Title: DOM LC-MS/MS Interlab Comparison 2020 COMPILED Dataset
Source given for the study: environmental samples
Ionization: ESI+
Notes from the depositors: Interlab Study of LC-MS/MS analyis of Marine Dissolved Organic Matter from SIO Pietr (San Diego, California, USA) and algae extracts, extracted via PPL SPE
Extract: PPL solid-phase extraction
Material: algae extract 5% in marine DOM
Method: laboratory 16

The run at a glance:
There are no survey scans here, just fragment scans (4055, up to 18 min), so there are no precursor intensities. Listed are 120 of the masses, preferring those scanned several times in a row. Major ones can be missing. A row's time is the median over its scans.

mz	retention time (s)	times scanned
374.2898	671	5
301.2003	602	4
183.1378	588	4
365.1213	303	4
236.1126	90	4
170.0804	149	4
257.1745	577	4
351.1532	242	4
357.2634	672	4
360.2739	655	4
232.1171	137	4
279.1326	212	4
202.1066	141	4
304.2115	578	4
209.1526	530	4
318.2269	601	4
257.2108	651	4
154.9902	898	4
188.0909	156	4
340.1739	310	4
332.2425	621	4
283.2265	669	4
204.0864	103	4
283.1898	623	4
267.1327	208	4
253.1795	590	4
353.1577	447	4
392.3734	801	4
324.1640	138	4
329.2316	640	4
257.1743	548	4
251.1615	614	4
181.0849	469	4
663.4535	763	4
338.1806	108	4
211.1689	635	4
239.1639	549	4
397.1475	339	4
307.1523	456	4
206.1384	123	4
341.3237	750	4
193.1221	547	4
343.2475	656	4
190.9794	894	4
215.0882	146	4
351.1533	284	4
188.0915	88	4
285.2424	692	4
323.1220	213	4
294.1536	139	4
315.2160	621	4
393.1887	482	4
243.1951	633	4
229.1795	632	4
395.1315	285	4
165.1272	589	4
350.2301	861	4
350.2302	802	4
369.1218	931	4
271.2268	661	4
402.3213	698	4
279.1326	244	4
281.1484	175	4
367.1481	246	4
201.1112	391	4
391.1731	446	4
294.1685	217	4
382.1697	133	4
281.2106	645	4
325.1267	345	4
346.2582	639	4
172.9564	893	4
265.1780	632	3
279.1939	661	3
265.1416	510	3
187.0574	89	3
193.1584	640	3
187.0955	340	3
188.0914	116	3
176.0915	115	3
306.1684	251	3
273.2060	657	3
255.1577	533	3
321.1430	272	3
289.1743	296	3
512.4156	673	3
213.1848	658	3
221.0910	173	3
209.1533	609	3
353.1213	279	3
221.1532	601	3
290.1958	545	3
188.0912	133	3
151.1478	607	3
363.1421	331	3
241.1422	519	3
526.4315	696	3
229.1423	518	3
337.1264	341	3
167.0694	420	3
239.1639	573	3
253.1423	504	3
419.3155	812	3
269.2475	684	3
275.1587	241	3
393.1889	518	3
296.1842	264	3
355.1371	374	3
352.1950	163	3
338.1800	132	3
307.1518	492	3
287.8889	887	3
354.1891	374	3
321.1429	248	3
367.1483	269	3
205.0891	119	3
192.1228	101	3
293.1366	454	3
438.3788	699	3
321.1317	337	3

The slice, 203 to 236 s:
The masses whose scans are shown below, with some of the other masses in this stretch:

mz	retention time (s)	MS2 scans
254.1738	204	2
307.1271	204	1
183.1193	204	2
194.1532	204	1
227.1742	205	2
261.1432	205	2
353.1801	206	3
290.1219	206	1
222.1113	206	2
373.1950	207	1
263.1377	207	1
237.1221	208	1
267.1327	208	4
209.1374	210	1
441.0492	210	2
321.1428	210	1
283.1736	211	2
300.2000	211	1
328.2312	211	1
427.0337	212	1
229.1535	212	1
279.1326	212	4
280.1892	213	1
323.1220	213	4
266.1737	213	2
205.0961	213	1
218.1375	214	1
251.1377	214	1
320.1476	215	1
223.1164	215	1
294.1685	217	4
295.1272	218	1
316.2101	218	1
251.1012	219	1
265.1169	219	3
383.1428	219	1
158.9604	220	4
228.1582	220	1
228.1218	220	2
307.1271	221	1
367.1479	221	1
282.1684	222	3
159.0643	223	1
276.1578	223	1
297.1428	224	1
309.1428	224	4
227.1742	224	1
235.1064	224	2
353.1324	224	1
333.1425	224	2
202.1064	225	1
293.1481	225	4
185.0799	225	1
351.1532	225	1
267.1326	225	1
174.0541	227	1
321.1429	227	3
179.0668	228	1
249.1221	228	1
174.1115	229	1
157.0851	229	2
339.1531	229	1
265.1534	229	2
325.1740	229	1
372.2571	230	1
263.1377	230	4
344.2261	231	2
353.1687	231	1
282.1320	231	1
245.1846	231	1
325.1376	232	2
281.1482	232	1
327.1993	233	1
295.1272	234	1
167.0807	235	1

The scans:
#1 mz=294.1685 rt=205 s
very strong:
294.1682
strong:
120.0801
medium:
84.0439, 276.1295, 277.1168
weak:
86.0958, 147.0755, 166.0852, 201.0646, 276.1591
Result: Composition C16H24NO4+; not identified further. Class: Carboxylic acids and derivatives.
Fragment ions:
294.1682 C16H24NO4+ precursor
276.1591 C16H22NO3+ (H2O lost)
166.0852 C9H12NO2+
120.0801 C8H10N+
86.0958 C5H12N+
84.0439 C4H6NO+

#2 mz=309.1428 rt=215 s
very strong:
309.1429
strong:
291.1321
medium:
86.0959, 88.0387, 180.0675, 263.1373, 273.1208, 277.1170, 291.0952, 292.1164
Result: Composition C15H21N2O5+; not identified further.
Fragment ions:
309.1429 C15H21N2O5+ precursor
292.1164 C15H18NO5+ (NH3 lost)
291.1321 C15H19N2O4+ (H2O lost)
277.1170 C14H17N2O4+ (CH4O lost)
273.1208 C15H17N2O3+ (2 H2O lost)
263.1373 C14H19N2O3+ (CH2O2 lost)
180.0675 C12H8N2+•
88.0387 C3H6NO2+
86.0959 C5H12N+

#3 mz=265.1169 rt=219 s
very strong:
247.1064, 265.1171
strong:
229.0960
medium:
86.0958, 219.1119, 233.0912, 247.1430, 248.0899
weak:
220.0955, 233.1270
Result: Composition C13H17N2O4+; not identified further.
Fragment ions:
265.1171 C13H17N2O4+ precursor
248.0899 C13H14NO4+ (NH3 lost)
247.1064 C13H15N2O3+ (H2O lost)
233.0912 C12H13N2O3+ (CH4O lost)
229.0960 C13H13N2O2+ (2 H2O lost)
220.0955 C12H14NO3+ (CH3NO lost)
219.1119 C12H15N2O2+ (CH2O2 lost)
86.0958 C5H12N+

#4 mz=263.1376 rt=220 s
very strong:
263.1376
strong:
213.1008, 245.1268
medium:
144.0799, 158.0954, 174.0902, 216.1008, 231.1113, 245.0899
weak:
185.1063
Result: Composition C14H19N2O3+; not identified further.
Fragment ions:
263.1376 C14H19N2O3+ precursor
245.1268 C14H17N2O2+ (H2O lost)
231.1113 C13H15N2O2+ (CH4O lost)
216.1008 C13H14NO2+ (CH5NO lost)
213.1008 C13H13N2O+
185.1063 C12H13N2+ (C2H6O3 lost)
174.0902 C11H12NO+ (C3H7NO2 lost)
158.0954 C11H12N+
144.0799 C10H10N+

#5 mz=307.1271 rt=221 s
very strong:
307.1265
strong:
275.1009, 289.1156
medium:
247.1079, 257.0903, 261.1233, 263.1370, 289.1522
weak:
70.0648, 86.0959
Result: Composition C15H19N2O5+; not identified further.
Fragment ions:
307.1265 C15H19N2O5+ precursor
289.1156 C15H17N2O4+ (H2O lost)
275.1009 C14H15N2O4+ (CH4O lost)
263.1370 C14H19N2O3+ (CO2 lost)
261.1233 C14H17N2O3+ (CH2O2 lost)
257.0903 C14H13N2O3+
247.1079 C13H15N2O3+ (C2H4O2 lost)
86.0959 C5H12N+
70.0648 C4H8N+

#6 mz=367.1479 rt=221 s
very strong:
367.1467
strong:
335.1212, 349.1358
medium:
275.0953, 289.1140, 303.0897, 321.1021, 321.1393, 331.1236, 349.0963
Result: Likely formula C17H22N2O7 ([M+H]+, ion C17H23N2O7+). This scan alone may not settle the call.
Fragment ions:
367.1467 C17H23N2O7+ precursor
335.1212 C16H19N2O6+ (CH4O lost)
289.1140 C12H19NO7+•

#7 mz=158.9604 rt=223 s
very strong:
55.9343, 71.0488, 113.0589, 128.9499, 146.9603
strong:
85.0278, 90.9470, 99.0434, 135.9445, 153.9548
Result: Likely inorganic or metal-containing ion.

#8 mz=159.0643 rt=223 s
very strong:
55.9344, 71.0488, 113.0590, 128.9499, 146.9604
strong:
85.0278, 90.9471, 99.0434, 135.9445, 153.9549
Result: Neutral losses: CH2O2 to 113.0590, C2H4O2 to 99.0434. Fragments with one fitting formula: 85.0278 C4H5O2+. Formula: undetermined. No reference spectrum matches.

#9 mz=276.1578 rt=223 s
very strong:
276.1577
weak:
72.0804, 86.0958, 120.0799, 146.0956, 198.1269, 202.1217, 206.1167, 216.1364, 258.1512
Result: Tentative composition C16H22NO3+. This scan alone may not settle the call.
Fragment ions:
276.1577 C16H22NO3+ precursor
216.1364 C14H18NO+ (C2H4O2 lost)
206.1167 C12H16NO2+ (C4H6O lost)
202.1217 C13H16NO+ (C3H6O2 lost)
198.1269 C14H16N+ (C2H6O3 lost)
146.0956 C10H12N+
120.0799 C8H10N+
86.0958 C5H12N+
72.0804 C4H10N+

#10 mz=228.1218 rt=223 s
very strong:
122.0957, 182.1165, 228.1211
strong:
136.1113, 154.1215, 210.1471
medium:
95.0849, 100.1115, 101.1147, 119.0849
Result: Likely formula C11H17NO4 ([M+H]+, ion C11H18NO4+). Class: Carboxylic acids and derivatives.
Possible structures for C11H17NO4 [M+H]+ (probability):
C=C(C)C1CNC(C(=O)O)C1CC(=O)OC (in silico), p=15%
none of these, p=85%
Fragment ions:
228.1211 C11H18NO4+ precursor
182.1165 C10H16NO2+ (CH2O2 lost)
154.1215 C9H16NO+ (C2H2O3 lost)
136.1113 C9H14N+ (C2H4O4 lost)
122.0957 C8H12N+
119.0849 C9H11+
100.1115 C6H14N+
95.0849 C7H11+

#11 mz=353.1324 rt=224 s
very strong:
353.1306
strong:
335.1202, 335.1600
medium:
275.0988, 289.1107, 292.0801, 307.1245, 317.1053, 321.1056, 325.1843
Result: Neutral losses: H2O to 335.1202, CH4O to 321.1056. Formula: undetermined. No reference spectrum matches.

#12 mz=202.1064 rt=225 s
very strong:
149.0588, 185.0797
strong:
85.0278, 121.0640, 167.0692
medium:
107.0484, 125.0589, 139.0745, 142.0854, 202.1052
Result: Composition C9H16NO4+; not identified further.
Fragment ions:
202.1052 C9H16NO4+ precursor
185.0797 C9H13O4+ (NH3 lost)
167.0692 C9H11O3+ (H2O + NH3 lost)
149.0588 C9H9O2+ (2 H2O + NH3 lost)
142.0854 C7H12NO2+ (C2H4O2 lost)
139.0745 C8H11O2+ (CH5NO2 lost)
125.0589 C7H9O2+ (C2H7NO2 lost)
121.0640 C8H9O+
107.0484 C7H7O+
85.0278 C4H5O2+

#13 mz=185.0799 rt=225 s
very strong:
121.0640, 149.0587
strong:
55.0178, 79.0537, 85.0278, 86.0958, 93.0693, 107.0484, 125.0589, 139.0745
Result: Neutral losses: 2 H2O to 149.0587, CH2O2 to 139.0745, C2H4O2 to 125.0589, CH2O2 + H2O to 121.0640. Fragments with one fitting formula: 93.0693 C7H9+, 85.0278 C4H5O2+, 79.0537 C6H7+, 55.0178 C3H3O+. Formula: undetermined. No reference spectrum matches.

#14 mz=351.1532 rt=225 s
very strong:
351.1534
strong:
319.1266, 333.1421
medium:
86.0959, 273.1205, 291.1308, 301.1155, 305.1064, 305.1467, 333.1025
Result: Composition C17H23N2O6+; not identified further.
Fragment ions:
351.1534 C17H23N2O6+ precursor
333.1421 C17H21N2O5+ (H2O lost)
319.1266 C16H19N2O5+ (CH4O lost)
305.1467 C16H21N2O4+ (CH2O2 lost)
301.1155 C16H17N2O4+
273.1205 C12H19NO6+•
86.0959 C5H12N+

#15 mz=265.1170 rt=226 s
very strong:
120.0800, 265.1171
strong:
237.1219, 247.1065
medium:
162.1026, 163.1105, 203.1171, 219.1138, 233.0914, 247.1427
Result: Composition C13H17N2O4+; not identified further. May be an in-source fragment.
Fragment ions:
265.1171 C13H17N2O4+ precursor
247.1065 C13H15N2O3+ (H2O lost)
237.1219 C12H17N2O3+ (CO lost)
233.0914 C12H13N2O3+ (CH4O lost)
203.1171 C12H15N2O+ (CH2O3 lost)
163.1105 C11H15O+
162.1026 C11H14O+•
120.0800 C8H10N+

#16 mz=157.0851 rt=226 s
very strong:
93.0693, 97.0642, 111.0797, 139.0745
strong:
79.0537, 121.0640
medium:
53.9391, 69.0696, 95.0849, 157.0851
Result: Composition C8H13O3+; not identified further.
Fragment ions:
157.0851 C8H13O3+ precursor
139.0745 C8H11O2+ (H2O lost)
121.0640 C8H9O+ (2 H2O lost)
111.0797 C7H11O+ (CH2O2 lost)
97.0642 C6H9O+ (C2H4O2 lost)
95.0849 C7H11+ (CH2O3 lost)
93.0693 C7H9+ (CH2O2 + H2O lost)
79.0537 C6H7+ (C2H6O3 lost)
69.0696 C5H9+ (C3H4O3 lost)

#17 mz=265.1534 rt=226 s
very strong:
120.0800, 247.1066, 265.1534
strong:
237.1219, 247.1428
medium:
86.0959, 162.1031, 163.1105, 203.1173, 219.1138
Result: Likely formula C14H20N2O3 ([M+H]+, ion C14H21N2O3+). Class: Carboxylic acids and derivatives.
Fragment ions:
265.1534 C14H21N2O3+ precursor
247.1428 C14H19N2O2+ (H2O lost)
237.1219 C12H17N2O3+ (C2H4 lost)
203.1173 C12H15N2O+ (C2H6O2 lost)
163.1105 C11H15O+
162.1031 C11H14O+•
120.0800 C8H10N+
86.0959 C5H12N+

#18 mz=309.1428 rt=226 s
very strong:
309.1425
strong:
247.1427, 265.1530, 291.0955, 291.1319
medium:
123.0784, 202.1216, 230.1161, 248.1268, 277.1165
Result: Composition C15H21N2O5+; not identified further.
Fragment ions:
309.1425 C15H21N2O5+ precursor
291.1319 C15H19N2O4+ (H2O lost)
277.1165 C14H17N2O4+ (CH4O lost)
265.1530 C14H21N2O3+ (CO2 lost)
248.1268 C14H18NO3+ (CH3NO2 lost)
247.1427 C14H19N2O2+ (CH2O3 lost)
230.1161 C14H16NO2+ (CH5NO3 lost)
202.1216 C13H16NO+

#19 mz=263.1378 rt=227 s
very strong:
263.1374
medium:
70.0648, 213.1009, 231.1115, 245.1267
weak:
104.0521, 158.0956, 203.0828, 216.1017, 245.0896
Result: Composition C14H19N2O3+; not identified further.
Fragment ions:
263.1374 C14H19N2O3+ precursor
245.1267 C14H17N2O2+ (H2O lost)
231.1115 C13H15N2O2+ (CH4O lost)
216.1017 C13H14NO2+ (CH5NO lost)
213.1009 C13H13N2O+
158.0956 C11H12N+
70.0648 C4H8N+

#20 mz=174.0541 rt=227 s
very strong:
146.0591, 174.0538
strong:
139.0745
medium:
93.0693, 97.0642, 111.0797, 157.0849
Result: Tentatively 2-quinolinecarboxylic acid, O=C(O)c1ccc2ccccc2n1 or a related isomer (C10H7NO2, [M+H]+).
Possible structures for C10H7NO2 [M+H]+ (probability):
2-quinolinecarboxylic acid, O=C(O)c1ccc2ccccc2n1, p=23%
none of these, p=77%
Fragment ions:
174.0538 C10H8NO2+ precursor
146.0591 C9H8NO+ (CO lost)

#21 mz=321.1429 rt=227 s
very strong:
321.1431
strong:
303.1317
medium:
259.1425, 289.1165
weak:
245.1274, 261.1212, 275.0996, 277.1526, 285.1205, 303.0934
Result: Composition C16H21N2O5+; not identified further.
Fragment ions:
321.1431 C16H21N2O5+ precursor
303.1317 C16H19N2O4+ (H2O lost)
289.1165 C15H17N2O4+ (CH4O lost)
277.1526 C15H21N2O3+ (CO2 lost)
261.1212 C14H17N2O3+ (C2H4O2 lost)
259.1425 C15H19N2O2+ (CH2O3 lost)
245.1274 C14H17N2O2+ (C2H4O3 lost)

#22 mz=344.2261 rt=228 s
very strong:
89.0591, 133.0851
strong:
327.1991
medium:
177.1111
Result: heptaethylene glycol, OCCOCCOCCOCCOCCOCCOCCO; C14H30O8, [M+NH4]+. No standard was run. Class: Organooxygen compounds.
Possible structures for C14H30O8 [M+NH4]+ (probability):
heptaethylene glycol, OCCOCCOCCOCCOCCOCCOCCO, p=96%
none of these, p=4%
Fragment ions:
327.1991 C14H31O8+ (NH3 lost)
177.1111 C8H17O4+ from *CCOCCOCCOCCO
133.0851 C6H13O3+ from *CCOCCOCCO
89.0591 C4H9O2+ from *CCOCCO

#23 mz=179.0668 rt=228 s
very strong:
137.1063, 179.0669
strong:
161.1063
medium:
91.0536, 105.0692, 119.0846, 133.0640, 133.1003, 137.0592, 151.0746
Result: Composition C8H12NaO3+; not identified further. Another ion of the same compound would help confirm this.

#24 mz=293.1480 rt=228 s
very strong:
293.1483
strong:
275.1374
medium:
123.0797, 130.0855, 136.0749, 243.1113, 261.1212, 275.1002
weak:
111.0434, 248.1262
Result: Composition C15H21N2O4+; not identified further. May be an in-source fragment.
Fragment ions:
293.1483 C15H21N2O4+ precursor
275.1374 C15H19N2O3+ (H2O lost)
261.1212 C14H17N2O3+ (CH4O lost)
248.1262 C14H18NO3+ (CH3NO lost)
243.1113 C14H15N2O2+
136.0749 C8H10NO+
130.0855 C6H12NO2+
123.0797 C8H11O+
111.0434 C6H7O2+

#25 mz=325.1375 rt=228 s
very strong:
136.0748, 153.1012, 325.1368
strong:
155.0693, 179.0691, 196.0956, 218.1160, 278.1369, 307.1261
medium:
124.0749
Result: Likely formula C15H20N2O6 ([M+H]+, ion C15H21N2O6+). Class: Carboxylic acids and derivatives.
Possible structures for C15H20N2O6 [M+H]+ (probability):
COC(=O)C(Cc1ccc(O)cc1)NC(=O)CCC(N)C(=O)O (in silico), p=13%
none of these, p=87%
Fragment ions:
325.1368 C15H21N2O6+ precursor
307.1261 C15H19N2O5+ (H2O lost)
218.1160 C13H16NO2+
196.0956 C10H14NO3+
179.0691 C10H11O3+
155.0693 C8H11O3+
153.1012 C8H13N2O+
136.0748 C8H10NO+
124.0749 C7H10NO+

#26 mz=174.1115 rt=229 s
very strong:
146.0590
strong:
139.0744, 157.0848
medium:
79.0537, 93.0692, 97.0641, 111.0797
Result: Likely formula C8H12O3 ([M+NH4]+, ion C8H16NO3+).

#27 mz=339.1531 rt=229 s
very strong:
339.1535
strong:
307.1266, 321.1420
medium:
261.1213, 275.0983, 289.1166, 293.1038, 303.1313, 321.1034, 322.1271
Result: Composition C16H23N2O6+; not identified further.
Fragment ions:
339.1535 C16H23N2O6+ precursor
322.1271 C16H20NO6+ (NH3 lost)
321.1420 C16H21N2O5+ (H2O lost)
307.1266 C15H19N2O5+ (CH4O lost)
303.1313 C16H19N2O4+ (2 H2O lost)
289.1166 C15H17N2O4+
261.1213 C14H17N2O3+ (C2H6O3 lost)

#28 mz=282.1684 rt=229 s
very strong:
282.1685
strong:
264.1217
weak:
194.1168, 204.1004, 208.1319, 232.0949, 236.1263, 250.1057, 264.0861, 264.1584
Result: Likely formula C15H23NO4 ([M+H]+, ion C15H24NO4+).

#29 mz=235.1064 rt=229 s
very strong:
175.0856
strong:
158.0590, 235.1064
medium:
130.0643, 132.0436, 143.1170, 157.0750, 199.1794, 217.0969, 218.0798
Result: Likely formula C12H14N2O3 ([M+H]+, ion C12H15N2O3+).
Possible structures for C12H14N2O3 [M+H]+ (probability):
COC(=O)C(N)CC1C(=O)Nc2ccccc21 (in silico), p=15%
COC(=O)CC1c2ccccc2NC(=O)C1N, p=5%
COC(=O)C1CC2c3ccccc3NOC2N1, p=5%
COC(=O)C1CC2(O)c3ccccc3NC2N1, p=5%
none of these, p=70%
Fragment ions:
235.1064 C12H15N2O3+ precursor
218.0798 C12H12NO3+ (NH3 lost)
217.0969 C12H13N2O2+ (H2O lost)
175.0856 C10H11N2O+ (C2H4O2 lost)
158.0590 C10H8NO+ (C2H7NO2 lost)
157.0750 C10H9N2+ (C2H6O3 lost)
132.0436 C8H6NO+
130.0643 C9H8N+

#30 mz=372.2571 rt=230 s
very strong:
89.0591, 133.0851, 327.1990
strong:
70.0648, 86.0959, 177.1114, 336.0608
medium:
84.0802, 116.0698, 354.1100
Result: Tentative composition C16H38NO8+. This scan alone may not settle the call.
Fragment ions:
327.1990 C14H31O8+ (C2H7N lost)
177.1114 C8H17O4+
133.0851 C6H13O3+
89.0591 C4H9O2+

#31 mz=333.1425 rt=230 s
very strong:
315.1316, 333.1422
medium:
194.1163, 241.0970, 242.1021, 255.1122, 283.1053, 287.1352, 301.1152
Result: Likely formula C17H20N2O5 ([M+H]+, ion C17H21N2O5+).
Fragment ions:
333.1422 C17H21N2O5+ precursor
315.1316 C17H19N2O4+ (H2O lost)
283.1053 C16H15N2O3+
255.1122 C15H15N2O2+ (C2H6O3 lost)
241.0970 C14H13N2O2+ (C3H8O3 lost)
194.1163 C11H16NO2+

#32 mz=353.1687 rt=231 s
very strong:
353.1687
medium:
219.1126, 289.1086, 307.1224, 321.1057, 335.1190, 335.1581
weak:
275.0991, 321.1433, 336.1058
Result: Tentative composition C17H25N2O6+. Another ion of the same compound would help confirm this.
Fragment ions:
353.1687 C17H25N2O6+ precursor
335.1581 C17H23N2O5+ (H2O lost)
321.1433 C16H21N2O5+ (CH4O lost)
219.1126 C12H15N2O2+

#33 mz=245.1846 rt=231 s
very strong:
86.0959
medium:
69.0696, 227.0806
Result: Likely formula C12H24N2O3 ([M+H]+, ion C12H25N2O3+). Class: Carboxylic acids and derivatives.
Possible structures for C12H24N2O3 [M+H]+ (probability):
Isoleucylisoleucine, CCC(C)C(N)C(=O)NC(C(=O)O)C(C)CC, p=6%
Leucylleucine, CC(C)CC(N)C(=O)NC(CC(C)C)C(=O)O, p=5%
H-Leu-Ile-OH, CCC(C)C(NC(=O)C(N)CC(C)C)C(=O)O, p=5%
H-Ile-Leu-OH, CCC(C)C(N)C(=O)NC(CC(C)C)C(=O)O, p=4%
none of these, p=80%
Fragment ions:
86.0959 C5H12N+
69.0696 C5H9+

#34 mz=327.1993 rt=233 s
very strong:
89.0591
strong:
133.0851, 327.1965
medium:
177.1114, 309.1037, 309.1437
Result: Comes out with scan 22, and the two masses fit one molecule, C14H30O8, as [M+NH4]+ there and [M+H]+ here. Tentatively heptaethylene glycol, OCCOCCOCCOCCOCCOCCOCCO or a related isomer (C14H30O8, [M+H]+).
Possible structures for C14H30O8 [M+H]+ (probability):
heptaethylene glycol, OCCOCCOCCOCCOCCOCCOCCO, p=13%
none of these, p=87%
Fragment ions:
177.1114 C8H17O4+
133.0851 C6H13O3+
89.0591 C4H9O2+

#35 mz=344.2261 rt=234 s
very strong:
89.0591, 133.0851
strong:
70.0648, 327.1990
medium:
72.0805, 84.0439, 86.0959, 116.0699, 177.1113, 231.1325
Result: [M+NH4]+ of C14H30O8, probably heptaethylene glycol, OCCOCCOCCOCCOCCOCCOCCO. Class: Organooxygen compounds.
Possible structures for C14H30O8 [M+NH4]+ (probability):
heptaethylene glycol, OCCOCCOCCOCCOCCOCCOCCO, p=81%
none of these, p=19%
Fragment ions:
327.1990 C14H31O8+ (NH3 lost)
177.1113 C8H17O4+ from *CCOCCOCCOCCO
133.0851 C6H13O3+ from *CCOCCOCCO
89.0591 C4H9O2+ from *CCOCCO

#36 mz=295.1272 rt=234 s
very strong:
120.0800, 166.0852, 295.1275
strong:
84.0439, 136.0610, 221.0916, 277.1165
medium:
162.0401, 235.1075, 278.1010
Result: C14H18N2O5, [M+H]+: Glutamylphenylalanine or an isomer (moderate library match). NC(CCC(=O)NC(Cc1ccccc1)C(=O)O)C(=O)O. (Organic acids and derivatives / Carboxylic acids and derivatives).
Fragment ions:
295.1275 C14H19N2O5+ precursor
278.1010 C14H16NO5+ (NH3 lost)
166.0852 C9H12NO2+
120.0800 C8H10N+
84.0439 C4H6NO+

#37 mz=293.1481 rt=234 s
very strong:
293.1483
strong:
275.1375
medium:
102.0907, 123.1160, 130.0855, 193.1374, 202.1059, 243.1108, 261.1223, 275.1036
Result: Composition C15H21N2O4+; not identified further.
Fragment ions:
293.1483 C15H21N2O4+ precursor
275.1375 C15H19N2O3+ (H2O lost)
261.1223 C14H17N2O3+ (CH4O lost)
243.1108 C14H15N2O2+
202.1059 C9H16NO4+ (C6H5N lost)
130.0855 C6H12NO2+
123.1160 C9H15+
102.0907 C5H12NO+

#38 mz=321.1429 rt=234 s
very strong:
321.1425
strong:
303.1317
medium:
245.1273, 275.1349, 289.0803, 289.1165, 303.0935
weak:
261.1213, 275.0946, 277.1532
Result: Composition C16H21N2O5+; not identified further.
Fragment ions:
321.1425 C16H21N2O5+ precursor
303.1317 C16H19N2O4+ (H2O lost)
289.1165 C15H17N2O4+ (CH4O lost)
277.1532 C15H21N2O3+ (CO2 lost)
261.1213 C14H17N2O3+ (C2H4O2 lost)
245.1273 C14H17N2O2+ (C2H4O3 lost)

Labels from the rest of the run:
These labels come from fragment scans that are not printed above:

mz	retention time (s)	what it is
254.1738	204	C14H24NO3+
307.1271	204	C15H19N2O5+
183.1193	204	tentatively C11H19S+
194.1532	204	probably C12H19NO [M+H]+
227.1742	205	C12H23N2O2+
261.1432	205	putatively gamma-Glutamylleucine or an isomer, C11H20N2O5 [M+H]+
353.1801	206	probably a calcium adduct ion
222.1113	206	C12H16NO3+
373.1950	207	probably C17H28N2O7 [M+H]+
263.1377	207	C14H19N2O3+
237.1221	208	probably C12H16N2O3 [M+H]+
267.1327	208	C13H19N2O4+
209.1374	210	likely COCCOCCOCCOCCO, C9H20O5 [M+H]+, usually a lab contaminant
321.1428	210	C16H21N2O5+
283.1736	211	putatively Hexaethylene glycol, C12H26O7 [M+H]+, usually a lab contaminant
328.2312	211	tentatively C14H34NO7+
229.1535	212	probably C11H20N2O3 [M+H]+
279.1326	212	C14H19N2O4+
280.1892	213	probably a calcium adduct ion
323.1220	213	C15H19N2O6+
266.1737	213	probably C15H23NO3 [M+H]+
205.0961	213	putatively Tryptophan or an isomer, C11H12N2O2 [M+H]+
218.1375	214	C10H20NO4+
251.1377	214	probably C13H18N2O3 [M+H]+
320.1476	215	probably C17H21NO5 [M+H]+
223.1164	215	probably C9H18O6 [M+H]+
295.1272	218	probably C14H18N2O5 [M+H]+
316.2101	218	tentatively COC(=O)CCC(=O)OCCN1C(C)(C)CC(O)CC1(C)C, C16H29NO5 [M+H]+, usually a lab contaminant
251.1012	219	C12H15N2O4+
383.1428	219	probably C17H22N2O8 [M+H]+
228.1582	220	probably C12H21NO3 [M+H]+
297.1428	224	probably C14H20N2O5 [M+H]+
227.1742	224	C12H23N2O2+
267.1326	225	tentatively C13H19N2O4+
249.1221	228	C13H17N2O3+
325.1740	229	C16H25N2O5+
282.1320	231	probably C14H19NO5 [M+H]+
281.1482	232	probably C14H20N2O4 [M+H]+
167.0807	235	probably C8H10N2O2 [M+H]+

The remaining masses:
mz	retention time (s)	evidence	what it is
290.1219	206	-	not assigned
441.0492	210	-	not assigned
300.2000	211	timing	probably [M+NH4]+ of the molecule that gives 283.1736 (putatively Hexaethylene glycol), usually a lab contaminant
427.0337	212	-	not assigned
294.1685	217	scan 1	C16H24NO4+
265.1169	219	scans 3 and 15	C13H17N2O4+
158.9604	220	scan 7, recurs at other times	probably an inorganic or metal-containing ion (perhaps background, or a peak's tail)
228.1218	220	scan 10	probably C11H17NO4 [M+H]+
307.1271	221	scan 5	C15H19N2O5+
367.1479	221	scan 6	probably C17H22N2O7 [M+H]+
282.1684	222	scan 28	probably C15H23NO4 [M+H]+
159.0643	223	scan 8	not assigned
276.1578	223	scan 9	tentatively C16H22NO3+
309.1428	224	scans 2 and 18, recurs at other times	C15H21N2O5+ (perhaps background, or a peak's tail)
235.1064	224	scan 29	probably C12H14N2O3 [M+H]+
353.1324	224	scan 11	not assigned
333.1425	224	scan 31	probably C17H20N2O5 [M+H]+
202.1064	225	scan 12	C9H16NO4+
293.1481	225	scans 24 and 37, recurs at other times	C15H21N2O4+ (perhaps background, or a peak's tail)
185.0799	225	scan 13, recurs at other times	not assigned (perhaps background, or a peak's tail)
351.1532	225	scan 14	C17H23N2O6+
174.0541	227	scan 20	tentatively 2-quinolinecarboxylic acid or an isomer, C10H7NO2 [M+H]+
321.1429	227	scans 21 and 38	C16H21N2O5+
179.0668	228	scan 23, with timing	probably [M+Na]+ of the molecule that gives 174.1115 (C8H12O3)
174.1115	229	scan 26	probably C8H12O3 [M+NH4]+
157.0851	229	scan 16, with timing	probably [M+H]+ of the molecule that gives 174.1115 (C8H12O3)
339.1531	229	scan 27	C16H23N2O6+
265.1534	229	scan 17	probably C14H20N2O3 [M+H]+
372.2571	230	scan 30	tentatively C16H38NO8+
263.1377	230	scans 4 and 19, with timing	probably [M+H-H2O]+ of the molecule that gives 281.1482 (C14H20N2O4)
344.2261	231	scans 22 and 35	heptaethylene glycol, C14H30O8 [M+NH4]+, usually a lab contaminant
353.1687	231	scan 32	tentatively C17H25N2O6+
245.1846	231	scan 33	probably C12H24N2O3 [M+H]+
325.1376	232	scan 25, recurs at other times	probably C15H20N2O6 [M+H]+ (perhaps background, or a peak's tail)
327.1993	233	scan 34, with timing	probably [M+H]+ of the molecule that gives 344.2261 (heptaethylene glycol), usually a lab contaminant
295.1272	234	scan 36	tentatively Glutamylphenylalanine or an isomer, C14H18N2O5 [M+H]+

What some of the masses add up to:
- At 211 s, 2 masses probably come from one molecule, putatively Hexaethylene glycol (C12H26O7), usually a lab contaminant: 283.1736 [M+H]+ and 300.2000 [M+NH4]+.
- At 229 s, 3 masses probably come from one molecule, C8H12O3: 174.1115 [M+NH4]+, 157.0851 [M+H]+ and 179.0668 [M+Na]+.
- At 231 s, 2 masses probably come from one molecule, heptaethylene glycol (C14H30O8), usually a lab contaminant: 344.2261 [M+NH4]+ and 327.1993 [M+H]+.
- At 232 s, 2 masses probably come from one molecule, C14H20N2O4: 281.1482 [M+H]+ and 263.1377 [M+H-H2O]+.